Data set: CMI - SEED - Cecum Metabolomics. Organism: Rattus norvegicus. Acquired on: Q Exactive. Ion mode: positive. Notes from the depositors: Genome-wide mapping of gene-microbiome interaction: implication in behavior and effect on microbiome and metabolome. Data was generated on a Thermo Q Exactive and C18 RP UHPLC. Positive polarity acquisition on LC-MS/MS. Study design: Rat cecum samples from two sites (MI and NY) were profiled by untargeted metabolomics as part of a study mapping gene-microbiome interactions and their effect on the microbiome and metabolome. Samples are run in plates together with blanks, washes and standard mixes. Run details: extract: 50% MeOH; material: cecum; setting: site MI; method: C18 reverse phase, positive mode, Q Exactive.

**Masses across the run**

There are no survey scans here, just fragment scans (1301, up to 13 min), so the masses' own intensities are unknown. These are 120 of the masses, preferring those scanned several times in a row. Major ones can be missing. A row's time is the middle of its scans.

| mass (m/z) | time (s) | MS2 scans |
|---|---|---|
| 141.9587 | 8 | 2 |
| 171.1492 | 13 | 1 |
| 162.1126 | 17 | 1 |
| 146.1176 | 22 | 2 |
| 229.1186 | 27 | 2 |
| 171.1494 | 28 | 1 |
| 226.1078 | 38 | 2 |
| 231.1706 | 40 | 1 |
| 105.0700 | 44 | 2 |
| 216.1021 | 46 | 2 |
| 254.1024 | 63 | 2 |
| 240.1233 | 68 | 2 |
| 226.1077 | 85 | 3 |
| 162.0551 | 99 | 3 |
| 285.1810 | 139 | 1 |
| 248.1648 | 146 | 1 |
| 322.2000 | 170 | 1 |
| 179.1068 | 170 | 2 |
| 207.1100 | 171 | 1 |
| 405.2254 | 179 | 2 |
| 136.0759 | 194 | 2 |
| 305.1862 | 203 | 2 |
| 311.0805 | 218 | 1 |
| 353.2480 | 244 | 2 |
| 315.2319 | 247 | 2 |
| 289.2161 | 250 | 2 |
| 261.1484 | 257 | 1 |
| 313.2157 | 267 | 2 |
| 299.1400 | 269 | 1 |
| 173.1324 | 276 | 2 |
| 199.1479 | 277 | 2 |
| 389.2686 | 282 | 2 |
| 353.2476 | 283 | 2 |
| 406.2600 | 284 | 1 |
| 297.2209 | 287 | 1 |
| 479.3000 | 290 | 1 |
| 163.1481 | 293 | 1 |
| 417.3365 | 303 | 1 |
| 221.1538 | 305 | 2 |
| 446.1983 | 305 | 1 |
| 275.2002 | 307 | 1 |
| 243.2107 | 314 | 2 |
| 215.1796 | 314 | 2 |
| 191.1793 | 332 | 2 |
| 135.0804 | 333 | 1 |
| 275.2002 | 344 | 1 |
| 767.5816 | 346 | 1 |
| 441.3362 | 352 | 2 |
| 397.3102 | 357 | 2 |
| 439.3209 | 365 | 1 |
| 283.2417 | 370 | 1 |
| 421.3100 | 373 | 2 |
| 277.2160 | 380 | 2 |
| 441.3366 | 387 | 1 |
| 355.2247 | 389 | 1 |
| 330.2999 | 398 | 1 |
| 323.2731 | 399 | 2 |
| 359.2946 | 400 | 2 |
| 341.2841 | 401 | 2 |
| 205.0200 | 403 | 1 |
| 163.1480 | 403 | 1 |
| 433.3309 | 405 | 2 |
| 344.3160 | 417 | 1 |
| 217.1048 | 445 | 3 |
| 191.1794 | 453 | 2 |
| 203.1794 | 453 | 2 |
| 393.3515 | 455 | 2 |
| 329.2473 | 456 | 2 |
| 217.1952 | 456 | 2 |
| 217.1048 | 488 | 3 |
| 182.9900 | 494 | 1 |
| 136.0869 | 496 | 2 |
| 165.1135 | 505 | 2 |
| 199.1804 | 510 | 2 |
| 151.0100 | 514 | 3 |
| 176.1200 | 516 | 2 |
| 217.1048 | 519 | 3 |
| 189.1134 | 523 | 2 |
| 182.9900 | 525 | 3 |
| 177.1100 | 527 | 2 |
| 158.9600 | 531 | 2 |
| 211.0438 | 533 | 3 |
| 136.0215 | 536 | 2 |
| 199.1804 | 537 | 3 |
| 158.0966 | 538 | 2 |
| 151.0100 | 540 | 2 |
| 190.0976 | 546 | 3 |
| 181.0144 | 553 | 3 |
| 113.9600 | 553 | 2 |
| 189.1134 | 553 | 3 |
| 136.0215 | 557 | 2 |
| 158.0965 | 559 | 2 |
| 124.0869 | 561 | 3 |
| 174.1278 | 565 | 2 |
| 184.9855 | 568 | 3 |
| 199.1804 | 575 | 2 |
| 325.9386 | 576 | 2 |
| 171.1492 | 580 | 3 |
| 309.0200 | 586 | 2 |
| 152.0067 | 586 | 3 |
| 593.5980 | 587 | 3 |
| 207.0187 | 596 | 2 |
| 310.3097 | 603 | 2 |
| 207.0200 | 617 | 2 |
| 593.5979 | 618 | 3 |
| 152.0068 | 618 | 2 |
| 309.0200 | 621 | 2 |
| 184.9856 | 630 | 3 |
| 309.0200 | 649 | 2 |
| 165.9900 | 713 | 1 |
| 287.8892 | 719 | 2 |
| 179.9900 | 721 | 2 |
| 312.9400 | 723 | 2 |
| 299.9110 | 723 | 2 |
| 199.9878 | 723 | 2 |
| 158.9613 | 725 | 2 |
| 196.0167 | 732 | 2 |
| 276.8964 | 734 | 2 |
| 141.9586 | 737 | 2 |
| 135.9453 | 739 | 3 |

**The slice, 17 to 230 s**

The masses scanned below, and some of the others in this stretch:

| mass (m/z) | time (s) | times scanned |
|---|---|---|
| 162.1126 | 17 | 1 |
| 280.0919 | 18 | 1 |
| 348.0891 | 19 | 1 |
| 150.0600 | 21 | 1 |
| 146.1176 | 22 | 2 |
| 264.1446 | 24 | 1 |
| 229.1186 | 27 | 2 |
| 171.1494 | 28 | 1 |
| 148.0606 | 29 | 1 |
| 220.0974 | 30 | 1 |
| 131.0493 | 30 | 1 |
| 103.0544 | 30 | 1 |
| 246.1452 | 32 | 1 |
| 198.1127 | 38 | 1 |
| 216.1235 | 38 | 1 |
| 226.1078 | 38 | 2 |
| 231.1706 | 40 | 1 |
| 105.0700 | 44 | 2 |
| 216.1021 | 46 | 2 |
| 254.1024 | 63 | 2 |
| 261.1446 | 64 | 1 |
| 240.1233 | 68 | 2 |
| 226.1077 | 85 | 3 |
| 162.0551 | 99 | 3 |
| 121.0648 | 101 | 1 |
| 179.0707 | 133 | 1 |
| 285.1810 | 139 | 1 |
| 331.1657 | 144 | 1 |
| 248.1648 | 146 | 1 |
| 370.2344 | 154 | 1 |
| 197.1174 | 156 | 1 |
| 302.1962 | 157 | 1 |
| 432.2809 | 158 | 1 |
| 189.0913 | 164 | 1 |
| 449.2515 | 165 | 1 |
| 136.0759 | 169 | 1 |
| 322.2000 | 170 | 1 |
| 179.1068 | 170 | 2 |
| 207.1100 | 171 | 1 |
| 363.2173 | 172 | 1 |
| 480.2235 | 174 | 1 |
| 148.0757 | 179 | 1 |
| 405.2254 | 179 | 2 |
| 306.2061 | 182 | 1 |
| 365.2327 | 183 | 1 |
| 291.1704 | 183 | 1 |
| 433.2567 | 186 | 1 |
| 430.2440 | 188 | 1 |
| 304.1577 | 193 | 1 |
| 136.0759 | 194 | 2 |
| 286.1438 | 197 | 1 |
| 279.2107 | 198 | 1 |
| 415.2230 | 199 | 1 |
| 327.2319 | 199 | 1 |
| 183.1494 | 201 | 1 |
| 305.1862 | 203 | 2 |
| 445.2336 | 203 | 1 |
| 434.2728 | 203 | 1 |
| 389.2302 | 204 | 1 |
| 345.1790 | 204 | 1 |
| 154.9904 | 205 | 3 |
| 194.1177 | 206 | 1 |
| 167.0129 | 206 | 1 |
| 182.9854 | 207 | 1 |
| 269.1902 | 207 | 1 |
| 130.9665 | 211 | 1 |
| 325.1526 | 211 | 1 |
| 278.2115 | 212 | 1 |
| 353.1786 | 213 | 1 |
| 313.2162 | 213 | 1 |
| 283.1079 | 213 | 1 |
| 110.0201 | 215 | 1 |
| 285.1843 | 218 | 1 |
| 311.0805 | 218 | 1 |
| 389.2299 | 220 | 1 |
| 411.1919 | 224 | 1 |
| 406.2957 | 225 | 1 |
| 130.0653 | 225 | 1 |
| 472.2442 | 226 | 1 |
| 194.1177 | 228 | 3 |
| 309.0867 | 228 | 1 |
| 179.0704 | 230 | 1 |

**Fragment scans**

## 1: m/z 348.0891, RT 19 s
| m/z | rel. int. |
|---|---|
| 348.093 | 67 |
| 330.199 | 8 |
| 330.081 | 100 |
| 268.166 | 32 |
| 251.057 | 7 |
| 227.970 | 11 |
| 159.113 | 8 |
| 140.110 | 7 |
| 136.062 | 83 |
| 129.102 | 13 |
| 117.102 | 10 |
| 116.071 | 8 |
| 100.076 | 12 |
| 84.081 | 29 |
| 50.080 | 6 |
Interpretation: By mass alone: 136.062 C5H6N5+, 129.102 C6H13N2O+, 117.102 C5H13N2O+, 116.071 C5H10NO2+, 100.076 C5H10NO+, 84.081 C5H10N+. No formula scored well. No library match.

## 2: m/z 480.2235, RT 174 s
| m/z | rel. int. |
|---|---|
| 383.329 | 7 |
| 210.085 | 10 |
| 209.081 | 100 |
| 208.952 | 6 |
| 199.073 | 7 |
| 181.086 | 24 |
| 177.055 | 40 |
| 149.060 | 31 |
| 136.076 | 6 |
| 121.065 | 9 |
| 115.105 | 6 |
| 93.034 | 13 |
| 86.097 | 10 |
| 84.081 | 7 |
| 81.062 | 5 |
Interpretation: Ion C24H34NO9+, likely [M+NH4]+ of C24H30O9; structure open.
Assigned peaks: 209.081: C11H13O4+; 181.086: C10H13O3+; 177.055: C10H9O3+; 149.060: C9H9O2+; 121.065: C8H9O+; 93.034: C6H5O+

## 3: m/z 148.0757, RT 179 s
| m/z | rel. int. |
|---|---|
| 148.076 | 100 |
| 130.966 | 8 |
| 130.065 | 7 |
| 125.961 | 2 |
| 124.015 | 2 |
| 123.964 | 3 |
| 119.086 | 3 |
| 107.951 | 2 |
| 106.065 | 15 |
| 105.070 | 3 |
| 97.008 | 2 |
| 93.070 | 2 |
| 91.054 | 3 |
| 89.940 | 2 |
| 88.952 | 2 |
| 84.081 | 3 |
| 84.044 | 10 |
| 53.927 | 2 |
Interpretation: The ion is C9H10NO+.
Assigned peaks: 148.076: C9H10NO+ precursor; 130.065: C9H8N+ loss of H2O; 106.065: C7H8N+ loss of C2H2O; 105.070: C8H9+ loss of HNCO; 93.070: C7H9+ loss of C2HNO; 91.054: C7H7+ loss of C2H3NO; 84.044: C4H6NO+ loss of C5H4
Possible structures for C9H9NO [M+H]+ (probability): O=C1CCc2ccccc2N1, p=0.38; 2,3-dihydro-1H-quinolin-4-one, O=C1CCNc2ccccc21, p=0.05; not listed, p=0.57

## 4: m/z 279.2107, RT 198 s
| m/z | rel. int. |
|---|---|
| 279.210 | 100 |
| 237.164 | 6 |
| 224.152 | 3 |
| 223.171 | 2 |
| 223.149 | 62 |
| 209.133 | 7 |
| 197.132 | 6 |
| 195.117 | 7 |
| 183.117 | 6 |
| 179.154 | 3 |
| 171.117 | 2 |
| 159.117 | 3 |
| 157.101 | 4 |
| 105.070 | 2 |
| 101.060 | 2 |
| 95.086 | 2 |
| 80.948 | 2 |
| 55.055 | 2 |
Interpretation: Losses from the precursor: C4H8 to 223.149. Formula candidates: C21H27+, score 0.84. Assuming C21H27+: fragments: 237.164 C18H21+, 223.149 C17H19+, 209.133 C16H17+, 197.132 C15H17+, 195.117 C15H15+, 183.117 C14H15+, 159.117 C12H15+, 157.101 C12H13+. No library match.

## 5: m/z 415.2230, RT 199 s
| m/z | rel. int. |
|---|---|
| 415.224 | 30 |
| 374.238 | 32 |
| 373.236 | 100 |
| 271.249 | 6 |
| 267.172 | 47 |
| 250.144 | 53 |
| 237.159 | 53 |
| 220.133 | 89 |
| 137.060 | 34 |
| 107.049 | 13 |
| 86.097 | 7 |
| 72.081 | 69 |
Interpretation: Ion C23H31N2O5+, likely [M+H]+ of C23H30N2O5; structure open. Class: Phenols.
Assigned peaks: 415.224: C23H31N2O5+ precursor; 250.144: C14H20NO3+; 237.159: C13H21N2O2+; 220.133: C13H18NO2+; 137.060: C8H9O2+; 107.049: C7H7O+; 86.097: C5H12N+; 72.081: C4H10N+
Possible structures for C23H30N2O5 [M+H]+ (probability): COc1cc(CCC(=O)NCCCCNC(=O)CCc2ccc(O)cc2)ccc1O (in silico), p=0.21; not listed, p=0.79

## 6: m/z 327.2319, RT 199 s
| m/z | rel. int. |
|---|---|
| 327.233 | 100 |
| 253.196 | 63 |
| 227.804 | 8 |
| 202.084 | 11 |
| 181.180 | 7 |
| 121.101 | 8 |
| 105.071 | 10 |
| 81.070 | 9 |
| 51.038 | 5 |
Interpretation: The ion is C22H31O2+.
Assigned peaks: 327.233: C22H31O2+ precursor; 253.196: C19H25+ loss of C3H6O2; 121.101: C9H13+; 105.071: C8H9+; 81.070: C6H9+

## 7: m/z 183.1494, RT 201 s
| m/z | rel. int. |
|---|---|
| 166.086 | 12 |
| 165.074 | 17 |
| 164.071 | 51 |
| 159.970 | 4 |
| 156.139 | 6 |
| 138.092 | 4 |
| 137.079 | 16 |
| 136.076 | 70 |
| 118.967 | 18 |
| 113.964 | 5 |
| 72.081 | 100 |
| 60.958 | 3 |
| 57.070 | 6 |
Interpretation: The ion is C10H19N2O+. Some main peaks are unassigned, so the spectrum may be mixed.

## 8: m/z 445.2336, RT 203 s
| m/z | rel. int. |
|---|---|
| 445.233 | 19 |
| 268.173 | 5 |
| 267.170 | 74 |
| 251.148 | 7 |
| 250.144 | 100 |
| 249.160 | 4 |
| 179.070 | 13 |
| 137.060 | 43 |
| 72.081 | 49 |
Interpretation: [M+H]+ of C24H32N2O6; best candidate, uncertain: JBIR-94, COc1cc(CCC(=O)NCCCCNC(=O)CCc2ccc(O)c(OC)c2)ccc1O. Class: Phenols.
Assigned peaks: 445.233: C24H33N2O6+ precursor; 267.170: C14H23N2O3+; 250.144: C14H20NO3+; 249.160: C14H21N2O2+; 179.070: C10H11O3+; 137.060: C8H9O2+; 72.081: C4H10N+
Possible structures for C24H32N2O6 [M+H]+ (probability): JBIR-94, COc1cc(CCC(=O)NCCCCNC(=O)CCc2ccc(O)c(OC)c2)ccc1O, p=0.70; not listed, p=0.30

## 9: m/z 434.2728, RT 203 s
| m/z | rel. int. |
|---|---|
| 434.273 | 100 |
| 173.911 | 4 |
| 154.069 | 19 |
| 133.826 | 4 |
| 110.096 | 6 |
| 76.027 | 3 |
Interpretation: By mass alone: 110.096 C7H12N+. Formula candidates: C25H40NO3S+, score 0.14. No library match.

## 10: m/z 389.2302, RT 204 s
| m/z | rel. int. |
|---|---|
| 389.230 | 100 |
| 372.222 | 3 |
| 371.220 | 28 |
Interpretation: [M+Na]+ of C21H34O5; best candidate, uncertain: Arbaprostil, CCCCCC(C)(O)C=CC1C(O)CC(=O)C1CC=CCCCC(=O)O. Class: Fatty Acyls.
Assigned peaks: 389.230: C21H34NaO5+ precursor; 371.220: C21H32NaO4+ loss of H2O
Possible structures for C21H34O5 [M+Na]+ (probability): Arbaprostil, CCCCCC(C)(O)C=CC1C(O)CC(=O)C1CC=CCCCC(=O)O, p=0.65; Prostaglandin E2 methyl ester, CCCCCC(O)C=CC1C(O)CC(=O)C1CC=CCCCC(=O)OC, p=0.04; CCCCCC(O)C=CC1C(CCCCCCC(=O)O)=C(C=O)CC1O, p=0.03; not listed, p=0.28

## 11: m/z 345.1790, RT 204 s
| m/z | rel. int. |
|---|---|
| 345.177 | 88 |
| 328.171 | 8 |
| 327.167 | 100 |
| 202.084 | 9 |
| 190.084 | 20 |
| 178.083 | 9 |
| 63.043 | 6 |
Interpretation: Tentative composition C17H26N2NaO4+. This scan alone may not settle the call.
Assigned peaks: 345.177: C17H26N2NaO4+ precursor; 327.167: C17H24N2NaO3+ loss of H2O; 202.084: C10H13NNaO2+; 190.084: C9H13NNaO2+; 178.083: C8H13NNaO2+

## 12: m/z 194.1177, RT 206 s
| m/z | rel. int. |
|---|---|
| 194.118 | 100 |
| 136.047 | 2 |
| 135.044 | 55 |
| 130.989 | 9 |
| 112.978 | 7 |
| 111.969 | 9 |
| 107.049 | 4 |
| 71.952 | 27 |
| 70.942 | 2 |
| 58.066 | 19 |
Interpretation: Ion C11H16NO2+, likely [M]+ of C11H16NO2; structure open.
Assigned peaks: 194.118: C11H16NO2+ precursor; 135.044: C8H7O2+ loss of C3H9N; 107.049: C7H7O+ loss of C4H9NO; 58.066: C3H8N+
Possible structures for C11H16NO2 [M]+ (probability): (4-carboxyphenyl)methyl-trimethylazanium, C[N+](C)(C)Cc1ccc(C(=O)O)cc1, p=0.48; (3-carboxyphenyl)methyl-trimethylazanium, C[N+](C)(C)Cc1cccc(C(=O)O)c1, p=0.03; not listed, p=0.49

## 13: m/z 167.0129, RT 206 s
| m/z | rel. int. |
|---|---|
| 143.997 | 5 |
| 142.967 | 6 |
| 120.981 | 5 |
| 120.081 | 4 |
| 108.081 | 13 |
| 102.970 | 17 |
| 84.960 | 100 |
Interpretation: Probably not a sample metabolite as such: calcium adduct ion, CaC5H7N2O2+.

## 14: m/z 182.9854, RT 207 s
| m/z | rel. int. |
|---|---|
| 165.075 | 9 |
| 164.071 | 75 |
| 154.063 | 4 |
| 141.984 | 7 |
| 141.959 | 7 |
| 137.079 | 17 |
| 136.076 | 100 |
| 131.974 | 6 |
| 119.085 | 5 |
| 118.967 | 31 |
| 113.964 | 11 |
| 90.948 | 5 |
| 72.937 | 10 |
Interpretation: Reads as inorganic or metal-containing ion. This scan alone may not settle the call.

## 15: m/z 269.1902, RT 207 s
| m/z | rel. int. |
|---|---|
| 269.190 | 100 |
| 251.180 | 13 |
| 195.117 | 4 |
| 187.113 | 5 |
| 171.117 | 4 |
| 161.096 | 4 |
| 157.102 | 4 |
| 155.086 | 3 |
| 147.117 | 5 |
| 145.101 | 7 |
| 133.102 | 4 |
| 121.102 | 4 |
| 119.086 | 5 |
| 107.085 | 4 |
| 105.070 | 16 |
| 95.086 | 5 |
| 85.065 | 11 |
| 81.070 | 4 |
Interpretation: The ion is C19H25O+.
Assigned peaks: 269.190: C19H25O+ precursor; 251.180: C19H23+ loss of H2O; 195.117: C15H15+ loss of C4H10O; 171.117: C13H15+ loss of C6H10O; 161.096: C11H13O+; 157.102: C12H13+; 155.086: C12H11+; 147.117: C11H15+; 145.101: C11H13+; 121.102: C9H13+; 119.086: C9H11+; 107.085: C8H11+; 105.070: C8H9+; 95.086: C7H11+; 85.065: C5H9O+; 81.070: C6H9+
Possible structures (probability): CC12CCC3C(CC=C4CC(O)CCC43C)C1=CCC2=O as [M+H-H2O]+, p=0.13; CC1=C2CCC3C(CC(=O)C4CC(=O)CCC43C)C2CC1 as [M+H-H2O]+, p=0.03; CC12CCC3C(CC(O)C4CC=CCC43C)C1C=CC2=O as [M+H-H2O]+, p=0.03; O=C1CCC2=C3C=CC4CCCC4C3CC3(CC3)C2C1 as [M+H]+, p=0.03; not listed, p=0.78

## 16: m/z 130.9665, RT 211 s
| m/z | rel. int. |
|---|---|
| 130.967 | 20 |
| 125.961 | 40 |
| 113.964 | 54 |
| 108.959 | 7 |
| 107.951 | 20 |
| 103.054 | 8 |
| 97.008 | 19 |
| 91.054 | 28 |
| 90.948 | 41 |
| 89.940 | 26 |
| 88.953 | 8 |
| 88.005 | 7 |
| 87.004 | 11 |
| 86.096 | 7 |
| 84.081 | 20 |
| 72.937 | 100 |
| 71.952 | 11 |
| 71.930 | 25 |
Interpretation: Reads as inorganic or metal-containing ion.

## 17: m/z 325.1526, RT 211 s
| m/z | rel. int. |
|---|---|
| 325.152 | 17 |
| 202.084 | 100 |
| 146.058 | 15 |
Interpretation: Tentative composition C17H22N2NaO3+. Another ion of the same compound would help confirm this.
Assigned peaks: 325.152: C17H22N2NaO3+ precursor; 202.084: C10H13NNaO2+; 146.058: C7H9NNaO+

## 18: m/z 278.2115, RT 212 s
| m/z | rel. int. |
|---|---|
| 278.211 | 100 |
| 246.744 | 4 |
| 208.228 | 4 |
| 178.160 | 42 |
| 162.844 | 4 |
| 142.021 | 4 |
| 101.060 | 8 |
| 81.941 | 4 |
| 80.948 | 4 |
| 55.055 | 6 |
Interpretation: Tentative composition C17H28NO2+. This scan alone may not settle the call.
Assigned peaks: 278.211: C17H28NO2+ precursor; 178.160: C12H20N+; 101.060: C5H9O2+; 55.055: C4H7+

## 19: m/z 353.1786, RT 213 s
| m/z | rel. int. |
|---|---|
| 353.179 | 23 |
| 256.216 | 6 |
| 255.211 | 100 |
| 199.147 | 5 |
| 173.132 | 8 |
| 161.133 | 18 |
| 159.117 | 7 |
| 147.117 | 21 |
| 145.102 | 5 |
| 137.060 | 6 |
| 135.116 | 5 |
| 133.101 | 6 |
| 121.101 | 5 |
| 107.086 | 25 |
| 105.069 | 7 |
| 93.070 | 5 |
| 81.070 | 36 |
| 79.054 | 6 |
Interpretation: The ion is C19H29O4S+.
Assigned peaks: 353.179: C19H29O4S+ precursor; 255.211: C19H27+ loss of H2O4S; 173.132: C13H17+; 161.133: C12H17+; 159.117: C12H15+; 147.117: C11H15+; 145.102: C11H13+; 137.060: C8H9O2+; 135.116: C10H15+; 133.101: C10H13+; 121.101: C9H13+; 107.086: C8H11+; 105.069: C8H9+; 93.070: C7H9+; 81.070: C6H9+; 79.054: C6H7+
Possible structures (probability): 4-androsten-3beta,17beta-diol 17-sulfate, CC12CCC(O)C=C1CCC1C2CCC2(C)C(OS(=O)(=O)O)CCC12 as [M+H-H2O]+, p=0.18; CC12C=CCC1C1CC=C3CC(OS(=O)(=O)O)CCC3(C)C1CC2 as [M+H]+, p=0.13; epiandrosterone sulfate, CC12CCC3C(CCC4CC(OS(=O)(=O)O)CCC43C)C1CCC2=O as [M+H-H2O]+, p=0.09; CC12CCC3C(CC=C4CC(S(=O)(=O)O)CCC43C)C1CCC2=O as [M+H]+, p=0.04; not listed, p=0.56

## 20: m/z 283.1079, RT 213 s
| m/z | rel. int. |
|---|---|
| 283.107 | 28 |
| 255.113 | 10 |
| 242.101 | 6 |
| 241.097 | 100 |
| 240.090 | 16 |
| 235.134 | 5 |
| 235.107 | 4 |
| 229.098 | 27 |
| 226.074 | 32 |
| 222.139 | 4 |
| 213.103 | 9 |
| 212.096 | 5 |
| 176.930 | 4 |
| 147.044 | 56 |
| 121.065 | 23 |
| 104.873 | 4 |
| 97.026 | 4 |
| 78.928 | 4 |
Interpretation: Tentative composition C16H15N2O3+. Another ion of the same compound would help confirm this.
Assigned peaks: 283.107: C16H15N2O3+ precursor; 255.113: C15H15N2O2+ loss of CO; 241.097: C14H13N2O2+ loss of C2H2O; 240.090: C14H12N2O2+•; 226.074: C13H10N2O2+•; 213.103: C13H13N2O+ loss of C3H2O2; 147.044: C9H7O2+; 121.065: C8H9O+

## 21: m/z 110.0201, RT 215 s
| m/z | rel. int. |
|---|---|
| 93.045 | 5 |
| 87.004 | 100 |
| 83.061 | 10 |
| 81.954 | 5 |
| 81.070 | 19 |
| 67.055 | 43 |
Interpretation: No formula scored well. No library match.

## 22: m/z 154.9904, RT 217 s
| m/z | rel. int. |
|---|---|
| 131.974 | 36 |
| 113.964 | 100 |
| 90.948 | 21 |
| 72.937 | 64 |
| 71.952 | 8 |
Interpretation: Reads as inorganic or metal-containing ion.

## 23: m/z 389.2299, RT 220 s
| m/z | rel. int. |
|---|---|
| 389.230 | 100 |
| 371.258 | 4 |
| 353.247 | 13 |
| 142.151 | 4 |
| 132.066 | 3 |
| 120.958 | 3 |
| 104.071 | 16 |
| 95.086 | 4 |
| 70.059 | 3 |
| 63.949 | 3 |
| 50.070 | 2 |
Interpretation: Tentative composition C21H34NaO5+. This scan alone may not settle the call.

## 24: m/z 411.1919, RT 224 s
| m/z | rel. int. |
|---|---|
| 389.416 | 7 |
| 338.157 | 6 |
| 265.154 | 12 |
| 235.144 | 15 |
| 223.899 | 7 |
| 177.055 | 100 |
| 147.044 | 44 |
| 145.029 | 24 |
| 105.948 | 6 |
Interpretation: [M+H]+ of C23H26N2O5, probably COc1cc(C=CC(=O)NCCCCNC(=O)C=Cc2ccc(O)cc2)ccc1O. Class: Cinnamic acids and derivatives.
Assigned peaks: 265.154: C14H21N2O3+; 235.144: C13H19N2O2+ (piece *NCCCCNC(=O)C=Cc1ccc(O)cc1); 177.055: C10H9O3+ feruloyl acylium; 147.044: C9H7O2+ coumaroyl acylium; 145.029: C9H5O2+
Possible structures for C23H26N2O5 [M+H]+ (probability): COc1cc(C=CC(=O)NCCCCNC(=O)C=Cc2ccc(O)cc2)ccc1O, p=0.71; Coumaroyl feruloylputrescine, COc1cc(C=CC(=O)N(CCCCN)C(=O)C=Cc2ccc(O)cc2)ccc1O, p=0.04; not listed, p=0.25

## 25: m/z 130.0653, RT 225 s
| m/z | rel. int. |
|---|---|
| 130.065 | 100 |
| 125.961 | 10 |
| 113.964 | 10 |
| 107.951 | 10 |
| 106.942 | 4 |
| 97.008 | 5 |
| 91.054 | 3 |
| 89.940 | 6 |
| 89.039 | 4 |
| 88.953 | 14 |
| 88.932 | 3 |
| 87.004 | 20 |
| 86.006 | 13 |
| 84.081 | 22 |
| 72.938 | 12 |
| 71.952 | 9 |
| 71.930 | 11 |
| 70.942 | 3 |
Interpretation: Tentative composition C9H8N+. The call may need more than this one scan. Some main peaks are unassigned, so the spectrum may be mixed.

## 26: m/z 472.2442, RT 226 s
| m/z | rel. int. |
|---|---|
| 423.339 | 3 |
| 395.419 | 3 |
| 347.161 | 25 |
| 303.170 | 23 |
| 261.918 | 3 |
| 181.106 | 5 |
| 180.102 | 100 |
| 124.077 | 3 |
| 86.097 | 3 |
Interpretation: Tentative composition C25H34N3O6+. Another ion of the same compound would help confirm this.
Assigned peaks: 347.161: C18H23N2O5+; 303.170: C17H23N2O3+; 180.102: C10H14NO2+

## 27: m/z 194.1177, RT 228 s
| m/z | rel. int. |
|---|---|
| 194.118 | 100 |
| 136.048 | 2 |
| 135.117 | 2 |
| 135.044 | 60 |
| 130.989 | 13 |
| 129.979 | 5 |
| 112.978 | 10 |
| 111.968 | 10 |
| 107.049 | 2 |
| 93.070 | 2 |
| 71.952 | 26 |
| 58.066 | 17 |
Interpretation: Ion C11H16NO2+, likely [M]+ of C11H16NO2; structure open.
Assigned peaks: 194.118: C11H16NO2+ precursor; 135.044: C8H7O2+ loss of C3H9N; 58.066: C3H8N+
Possible structures for C11H16NO2 [M]+ (probability): (4-carboxyphenyl)methyl-trimethylazanium, C[N+](C)(C)Cc1ccc(C(=O)O)cc1, p=0.48; (3-carboxyphenyl)methyl-trimethylazanium, C[N+](C)(C)Cc1cccc(C(=O)O)c1, p=0.03; not listed, p=0.49

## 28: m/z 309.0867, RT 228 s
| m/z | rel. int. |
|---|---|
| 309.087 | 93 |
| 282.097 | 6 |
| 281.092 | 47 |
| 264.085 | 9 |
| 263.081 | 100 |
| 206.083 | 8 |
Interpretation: [M+H]+ of C17H12N2O4, probably Flazin, O=C(O)c1cc2c([nH]c3ccccc32)c(-c2ccc(CO)o2)n1.
Assigned peaks: 309.087: C17H13N2O4+ precursor; 281.092: C16H13N2O3+ loss of CO; 263.081: C16H11N2O2+ loss of CH2O2
Possible structures for C17H12N2O4 [M+H]+ (probability): Flazin, O=C(O)c1cc2c([nH]c3ccccc32)c(-c2ccc(CO)o2)n1, p=0.75; not listed, p=0.25

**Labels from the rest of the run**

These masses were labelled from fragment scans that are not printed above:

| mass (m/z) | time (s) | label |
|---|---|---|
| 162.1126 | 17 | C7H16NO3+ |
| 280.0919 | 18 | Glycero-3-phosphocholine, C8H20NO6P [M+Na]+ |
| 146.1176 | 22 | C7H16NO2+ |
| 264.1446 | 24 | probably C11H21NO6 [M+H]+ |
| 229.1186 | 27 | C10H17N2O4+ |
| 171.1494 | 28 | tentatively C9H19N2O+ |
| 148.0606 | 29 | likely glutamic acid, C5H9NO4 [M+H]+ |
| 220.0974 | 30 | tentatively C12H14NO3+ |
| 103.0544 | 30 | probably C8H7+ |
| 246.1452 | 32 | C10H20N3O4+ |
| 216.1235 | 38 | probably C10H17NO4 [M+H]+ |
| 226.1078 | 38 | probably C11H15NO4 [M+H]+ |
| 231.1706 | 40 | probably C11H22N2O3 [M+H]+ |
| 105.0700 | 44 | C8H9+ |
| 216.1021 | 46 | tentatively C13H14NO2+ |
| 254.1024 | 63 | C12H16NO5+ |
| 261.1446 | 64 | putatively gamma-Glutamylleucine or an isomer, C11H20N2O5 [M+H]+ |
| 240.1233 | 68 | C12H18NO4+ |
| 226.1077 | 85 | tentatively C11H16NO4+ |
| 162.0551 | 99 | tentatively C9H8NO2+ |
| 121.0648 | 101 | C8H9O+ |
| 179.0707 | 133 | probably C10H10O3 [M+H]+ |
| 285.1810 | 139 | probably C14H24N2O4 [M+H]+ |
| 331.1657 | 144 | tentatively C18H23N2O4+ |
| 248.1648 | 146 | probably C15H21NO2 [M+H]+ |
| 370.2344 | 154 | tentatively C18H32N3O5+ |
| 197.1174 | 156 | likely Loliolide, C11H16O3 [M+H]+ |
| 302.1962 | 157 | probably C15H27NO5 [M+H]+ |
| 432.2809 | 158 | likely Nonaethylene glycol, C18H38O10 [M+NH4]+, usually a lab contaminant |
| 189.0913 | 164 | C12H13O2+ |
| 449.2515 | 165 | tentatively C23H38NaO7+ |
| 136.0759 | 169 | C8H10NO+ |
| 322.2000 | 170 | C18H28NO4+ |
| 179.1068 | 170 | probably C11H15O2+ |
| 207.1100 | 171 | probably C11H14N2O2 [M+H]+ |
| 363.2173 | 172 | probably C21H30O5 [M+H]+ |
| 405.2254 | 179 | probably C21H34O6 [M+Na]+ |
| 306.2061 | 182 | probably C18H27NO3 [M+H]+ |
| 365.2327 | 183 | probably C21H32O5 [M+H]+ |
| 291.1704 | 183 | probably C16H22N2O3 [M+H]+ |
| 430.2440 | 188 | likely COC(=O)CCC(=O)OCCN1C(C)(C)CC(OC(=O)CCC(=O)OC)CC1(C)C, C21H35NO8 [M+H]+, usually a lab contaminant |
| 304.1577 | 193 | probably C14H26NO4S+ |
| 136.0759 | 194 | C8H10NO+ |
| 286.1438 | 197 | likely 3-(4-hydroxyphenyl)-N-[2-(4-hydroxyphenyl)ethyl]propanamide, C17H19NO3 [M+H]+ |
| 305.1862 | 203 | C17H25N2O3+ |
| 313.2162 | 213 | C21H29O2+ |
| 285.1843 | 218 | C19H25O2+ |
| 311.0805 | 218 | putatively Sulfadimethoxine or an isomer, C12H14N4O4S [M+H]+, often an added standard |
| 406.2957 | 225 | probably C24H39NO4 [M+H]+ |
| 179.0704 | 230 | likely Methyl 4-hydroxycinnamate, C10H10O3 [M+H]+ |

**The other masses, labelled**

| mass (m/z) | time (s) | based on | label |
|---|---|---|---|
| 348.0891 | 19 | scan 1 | not assigned |
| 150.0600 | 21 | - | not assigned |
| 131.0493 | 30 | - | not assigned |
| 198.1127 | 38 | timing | probably [M+H-H2O]+ of the molecule that gives 216.1235 (C10H17NO4) |
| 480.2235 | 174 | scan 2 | probably C24H30O9 [M+NH4]+ |
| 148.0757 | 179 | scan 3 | C9H10NO+ |
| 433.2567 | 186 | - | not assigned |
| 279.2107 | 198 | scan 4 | not assigned |
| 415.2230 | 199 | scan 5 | probably C23H30N2O5 [M+H]+ |
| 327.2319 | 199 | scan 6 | C22H31O2+ |
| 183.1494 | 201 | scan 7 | probably C10H19N2O+ (the spectrum may be mixed) |
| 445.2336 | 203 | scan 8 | tentatively JBIR-94, C24H32N2O6 [M+H]+ |
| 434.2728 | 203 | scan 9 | not assigned |
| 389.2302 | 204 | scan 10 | tentatively Arbaprostil, C21H34O5 [M+Na]+ |
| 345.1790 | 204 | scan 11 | tentatively C17H26N2NaO4+ |
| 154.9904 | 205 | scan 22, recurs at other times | probably an inorganic or metal-containing ion (perhaps background, or a peak's tail) |
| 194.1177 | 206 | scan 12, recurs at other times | probably C11H16NO2 [M]+ (perhaps background, or a peak's tail) |
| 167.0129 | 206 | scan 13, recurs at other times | probably a calcium adduct ion (perhaps background, or a peak's tail) |
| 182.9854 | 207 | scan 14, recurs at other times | probably an inorganic or metal-containing ion (perhaps background, or a peak's tail) |
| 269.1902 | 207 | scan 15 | C19H25O+ |
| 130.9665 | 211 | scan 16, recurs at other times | probably an inorganic or metal-containing ion (perhaps background, or a peak's tail) |
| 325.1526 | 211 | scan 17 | tentatively C17H22N2NaO3+ |
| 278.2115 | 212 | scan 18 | tentatively C17H28NO2+ |
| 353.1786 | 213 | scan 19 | C19H29O4S+ |
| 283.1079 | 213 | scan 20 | tentatively C16H15N2O3+ |
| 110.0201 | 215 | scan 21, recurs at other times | not assigned (perhaps background, or a peak's tail) |
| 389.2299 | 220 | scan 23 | tentatively C21H34NaO5+ |
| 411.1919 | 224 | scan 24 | likely COc1cc(C=CC(=O)NCCCCNC(=O)C=Cc2ccc(O)cc2)ccc1O, C23H26N2O5 [M+H]+ |
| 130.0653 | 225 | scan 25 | tentatively C9H8N+ (the spectrum may be mixed) |
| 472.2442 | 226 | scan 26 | tentatively C25H34N3O6+ |
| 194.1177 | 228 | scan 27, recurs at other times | probably C11H16NO2 [M]+ (perhaps background, or a peak's tail) |
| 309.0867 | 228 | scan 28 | likely Flazin, C17H12N2O4 [M+H]+ |

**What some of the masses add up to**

- At 38 s, 2 masses probably come from one molecule, C10H17NO4: 216.1235 [M+H]+ and 198.1127 [M+H-H2O]+.